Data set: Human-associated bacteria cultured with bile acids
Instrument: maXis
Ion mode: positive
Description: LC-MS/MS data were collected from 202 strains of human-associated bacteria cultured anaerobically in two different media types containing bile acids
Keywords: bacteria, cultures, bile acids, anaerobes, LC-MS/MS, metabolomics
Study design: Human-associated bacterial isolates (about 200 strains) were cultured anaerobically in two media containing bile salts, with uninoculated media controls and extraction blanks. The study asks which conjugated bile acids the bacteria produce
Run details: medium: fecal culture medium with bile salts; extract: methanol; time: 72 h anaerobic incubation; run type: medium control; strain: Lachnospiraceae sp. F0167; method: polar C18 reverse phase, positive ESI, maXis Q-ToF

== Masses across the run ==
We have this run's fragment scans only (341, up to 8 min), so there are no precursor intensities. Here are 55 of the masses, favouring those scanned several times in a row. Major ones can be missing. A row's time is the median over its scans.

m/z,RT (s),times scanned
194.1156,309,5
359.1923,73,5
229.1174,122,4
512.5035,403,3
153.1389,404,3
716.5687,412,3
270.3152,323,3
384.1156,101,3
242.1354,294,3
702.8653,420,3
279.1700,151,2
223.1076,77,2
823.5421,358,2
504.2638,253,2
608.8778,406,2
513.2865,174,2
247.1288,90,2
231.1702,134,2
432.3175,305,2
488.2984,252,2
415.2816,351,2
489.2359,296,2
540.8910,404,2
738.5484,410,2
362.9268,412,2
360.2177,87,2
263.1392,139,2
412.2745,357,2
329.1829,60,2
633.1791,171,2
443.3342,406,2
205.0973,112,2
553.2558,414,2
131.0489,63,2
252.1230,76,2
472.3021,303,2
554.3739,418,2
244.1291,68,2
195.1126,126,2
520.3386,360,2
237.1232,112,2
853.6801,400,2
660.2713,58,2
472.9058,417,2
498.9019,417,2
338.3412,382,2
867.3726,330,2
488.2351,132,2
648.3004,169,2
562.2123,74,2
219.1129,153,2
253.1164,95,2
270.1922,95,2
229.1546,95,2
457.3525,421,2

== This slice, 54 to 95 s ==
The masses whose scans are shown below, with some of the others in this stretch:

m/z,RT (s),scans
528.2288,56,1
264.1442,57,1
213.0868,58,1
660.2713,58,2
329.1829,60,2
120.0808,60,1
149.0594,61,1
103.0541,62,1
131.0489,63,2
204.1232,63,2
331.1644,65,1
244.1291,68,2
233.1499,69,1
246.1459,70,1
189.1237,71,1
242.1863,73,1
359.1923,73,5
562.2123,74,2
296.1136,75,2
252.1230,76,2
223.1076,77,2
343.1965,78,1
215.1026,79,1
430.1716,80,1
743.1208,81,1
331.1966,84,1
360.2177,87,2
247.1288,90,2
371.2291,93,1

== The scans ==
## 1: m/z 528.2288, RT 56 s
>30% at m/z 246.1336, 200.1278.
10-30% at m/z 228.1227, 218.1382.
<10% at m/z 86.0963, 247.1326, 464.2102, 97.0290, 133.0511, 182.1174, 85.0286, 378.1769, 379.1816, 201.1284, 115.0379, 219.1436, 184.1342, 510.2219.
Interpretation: The ion is C21H38NO14+.
Peaks:
  378.1769: C16H28NO9+
  247.1326: C15H19O3+
  246.1336: C11H20NO5+
  228.1227: C11H18NO4+
  218.1382: C10H20NO4+
  200.1278: C10H18NO3+
  182.1174: C10H16NO2+
  97.0290: C5H5O2+
  86.0963: C5H12N+
  85.0286: C4H5O2+

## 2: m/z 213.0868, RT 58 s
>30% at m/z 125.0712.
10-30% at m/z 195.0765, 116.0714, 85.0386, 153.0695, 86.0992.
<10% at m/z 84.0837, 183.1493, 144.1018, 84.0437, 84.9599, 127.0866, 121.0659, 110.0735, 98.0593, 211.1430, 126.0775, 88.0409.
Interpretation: The ion is C9H13N2O4+.
Possible structures for C9H12N2O4 [M+H]+ (probability):
  O=C(O)CC1NC(=O)C2CCCN2C1=O, p=21%
  O=C1CC2C(=O)NC(CCO)C(=O)N2C1 (in silico), p=3%
  none of these, p=76%
Peaks:
  195.0765: C9H11N2O3+ (H2O lost)
  127.0866: C6H11N2O+ (C3H2O3 lost)
  125.0712: C6H9N2O+ (C3H4O3 lost)
  116.0714: C5H10NO2+ (C4H3NO2 lost)
  98.0593: C5H8NO+
  84.0437: C4H6NO+

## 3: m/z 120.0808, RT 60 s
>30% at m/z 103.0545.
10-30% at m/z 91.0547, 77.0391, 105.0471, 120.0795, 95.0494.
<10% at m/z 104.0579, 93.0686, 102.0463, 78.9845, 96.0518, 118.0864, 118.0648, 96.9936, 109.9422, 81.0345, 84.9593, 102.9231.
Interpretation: The ion is C8H10N+.
Peaks:
  120.0795: C8H10N+ (precursor)
  103.0545: C8H7+ (NH3 lost)
  91.0547: C7H7+ (CH3N lost)
  77.0391: C6H5+ (C2H5N lost)

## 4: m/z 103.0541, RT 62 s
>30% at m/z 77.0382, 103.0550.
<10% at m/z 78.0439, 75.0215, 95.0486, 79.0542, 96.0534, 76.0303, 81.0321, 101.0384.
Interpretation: The ion is C8H7+.
Peaks:
  103.0550: C8H7+ (precursor)
  77.0382: C6H5+ (C2H2 lost)

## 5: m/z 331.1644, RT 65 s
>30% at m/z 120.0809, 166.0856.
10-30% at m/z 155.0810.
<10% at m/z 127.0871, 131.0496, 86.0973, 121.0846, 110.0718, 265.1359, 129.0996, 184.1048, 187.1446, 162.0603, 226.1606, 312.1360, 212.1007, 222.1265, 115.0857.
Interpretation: The ion is C18H23N2O4+. Class: Carboxylic acids and derivatives.
Peaks:
  166.0856: C9H12NO2+
  155.0810: C7H11N2O2+
  131.0496: C9H7O+
  127.0871: C6H11N2O+
  120.0809: C8H10N+
  86.0973: C5H12N+

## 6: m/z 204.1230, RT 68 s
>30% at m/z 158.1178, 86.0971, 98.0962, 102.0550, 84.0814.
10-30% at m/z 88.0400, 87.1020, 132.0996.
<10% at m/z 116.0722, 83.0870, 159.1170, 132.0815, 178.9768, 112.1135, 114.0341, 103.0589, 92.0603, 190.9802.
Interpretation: The ion is C9H18NO4+. Class: Carboxylic acids and derivatives.
Peaks:
  158.1178: C8H16NO2+ (CH2O2 lost)
  132.0815: C9H10N+
  102.0550: C4H8NO2+
  98.0962: C6H12N+
  88.0400: C3H6NO2+
  86.0971: C5H12N+
  84.0814: C5H10N+

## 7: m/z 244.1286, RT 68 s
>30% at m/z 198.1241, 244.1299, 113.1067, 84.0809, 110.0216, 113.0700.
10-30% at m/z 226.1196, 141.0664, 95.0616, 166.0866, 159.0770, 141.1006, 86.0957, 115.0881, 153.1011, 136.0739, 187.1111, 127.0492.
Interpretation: The ion is C10H18N3O4+. Class: Carboxylic acids and derivatives.
Peaks:
  244.1299: C10H18N3O4+ (precursor)
  226.1196: C10H16N3O3+ (H2O lost)
  198.1241: C9H16N3O2+ (CH2O2 lost)
  166.0866: C9H12NO2+ (CH6N2O2 lost)
  159.0770: C6H11N2O3+ (C4H7NO lost)
  141.0664: C6H9N2O2+
  127.0492: C5H7N2O2+
  113.1067: C6H13N2+
  113.0700: C5H9N2O+
  86.0957: C5H12N+
  84.0809: C5H10N+

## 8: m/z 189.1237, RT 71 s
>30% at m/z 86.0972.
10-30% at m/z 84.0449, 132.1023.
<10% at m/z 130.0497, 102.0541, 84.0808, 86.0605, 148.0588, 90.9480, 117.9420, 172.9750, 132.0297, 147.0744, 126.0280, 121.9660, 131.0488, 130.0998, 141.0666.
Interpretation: C8H17N2O3+; most likely C8H16N2O3 as [M+H]+. No structure assigned. Class: Carboxylic acids and derivatives.
Possible structures for C8H16N2O3 [M+H]+ (probability):
  Gly-Leu, CC(C)CC(NC(=O)CN)C(=O)O, p=32%
  Gly-Ile, CCC(C)C(NC(=O)CN)C(=O)O, p=10%
  none of these, p=58%
Peaks:
  132.1023: C6H14NO2+ (C2H3NO lost)
  130.0497: C5H8NO3+ (C3H9N lost)
  102.0541: C4H8NO2+ (C4H9NO lost)
  86.0972: C5H12N+
  86.0605: C4H8NO+
  84.0808: C5H10N+
  84.0449: C4H6NO+

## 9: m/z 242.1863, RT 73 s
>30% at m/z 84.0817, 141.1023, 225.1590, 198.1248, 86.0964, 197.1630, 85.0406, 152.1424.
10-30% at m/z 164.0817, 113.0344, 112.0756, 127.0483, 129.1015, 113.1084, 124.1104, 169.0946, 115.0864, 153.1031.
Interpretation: Tentative composition C12H24N3O2+.
Possible structures for C12H23N3O2 [M+H]+ (probability):
  3-(4-aminobutyl)-6-(2-methylpropyl)piperazine-2,5-dione, CC(C)CC1NC(=O)C(CCCCN)NC1=O, p=32%
  3-(4-aminobutyl)-6-[(2S)-butan-2-yl]piperazine-2,5-dione, CCC(C)C1NC(=O)C(CCCCN)NC1=O (in silico), p=5%
  none of these, p=63%
Peaks:
  225.1590: C12H21N2O2+ (NH3 lost)
  198.1248: C9H16N3O2+ (C3H8 lost)
  153.1031: C8H13N2O+ (C4H11NO lost)
  152.1424: C10H18N+ (C2H6N2O2 lost)
  141.1023: C7H13N2O+
  129.1015: C6H13N2O+
  115.0864: C5H11N2O+
  113.0344: C4H5N2O2+
  112.0756: C6H10NO+
  86.0964: C5H12N+
  85.0406: C3H5N2O+
  84.0817: C5H10N+

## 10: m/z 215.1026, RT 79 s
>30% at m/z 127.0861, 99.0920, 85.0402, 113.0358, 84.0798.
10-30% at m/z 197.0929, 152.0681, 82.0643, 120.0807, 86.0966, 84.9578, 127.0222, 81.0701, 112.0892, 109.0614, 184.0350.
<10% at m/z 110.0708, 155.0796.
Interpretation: The ion is C9H15N2O4+.
Peaks:
  197.0929: C9H13N2O3+ (H2O lost)
  127.0861: C6H11N2O+ (C3H4O3 lost)
  120.0807: C8H10N+ (CH5NO4 lost)
  109.0614: C2H9N2O3+
  99.0920: C5H11N2+
  86.0966: C5H12N+
  85.0402: C3H5N2O+
  84.0798: C5H10N+
  82.0643: C5H8N+
  81.0701: C6H9+

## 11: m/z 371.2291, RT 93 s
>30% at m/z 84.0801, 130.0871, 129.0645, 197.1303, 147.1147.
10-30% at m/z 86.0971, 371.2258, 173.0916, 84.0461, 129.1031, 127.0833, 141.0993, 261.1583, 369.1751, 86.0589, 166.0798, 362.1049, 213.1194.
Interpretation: The ion is C17H31N4O5+.
Peaks:
  371.2258: C17H31N4O5+ (precursor)
  261.1583: C15H21N2O2+
  213.1194: C5H17N4O5+
  173.0916: C7H13N2O3+
  130.0871: C6H12NO2+
  129.1031: C6H13N2O+
  86.0971: C5H12N+
  84.0801: C5H10N+

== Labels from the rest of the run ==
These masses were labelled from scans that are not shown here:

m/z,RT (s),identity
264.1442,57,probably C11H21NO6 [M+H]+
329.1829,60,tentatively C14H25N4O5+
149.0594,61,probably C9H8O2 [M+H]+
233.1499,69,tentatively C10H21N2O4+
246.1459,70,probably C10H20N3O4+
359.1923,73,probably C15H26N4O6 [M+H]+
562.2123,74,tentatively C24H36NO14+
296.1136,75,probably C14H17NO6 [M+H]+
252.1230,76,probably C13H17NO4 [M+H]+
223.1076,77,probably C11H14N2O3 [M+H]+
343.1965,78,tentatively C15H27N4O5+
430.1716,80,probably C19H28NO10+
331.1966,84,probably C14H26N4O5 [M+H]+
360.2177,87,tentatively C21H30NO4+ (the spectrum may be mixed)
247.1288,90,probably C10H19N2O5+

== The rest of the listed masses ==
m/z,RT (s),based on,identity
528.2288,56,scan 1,C21H38NO14+
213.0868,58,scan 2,C9H13N2O4+
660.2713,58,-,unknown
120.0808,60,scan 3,C8H10N+
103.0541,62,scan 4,C8H7+
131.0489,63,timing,probably [M+H-H2O]+ of the molecule that gives 149.0594 (C9H8O2)
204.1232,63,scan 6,C9H18NO4+
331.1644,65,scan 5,C18H23N2O4+
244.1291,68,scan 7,C10H18N3O4+
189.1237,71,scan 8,probably C8H16N2O3 [M+H]+
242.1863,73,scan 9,tentatively C12H24N3O2+
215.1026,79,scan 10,C9H15N2O4+
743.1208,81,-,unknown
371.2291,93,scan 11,C17H31N4O5+

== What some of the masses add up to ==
- At 61 s, 2 masses probably come from one molecule, C9H8O2: 149.0594 [M+H]+ and 131.0489 [M+H-H2O]+.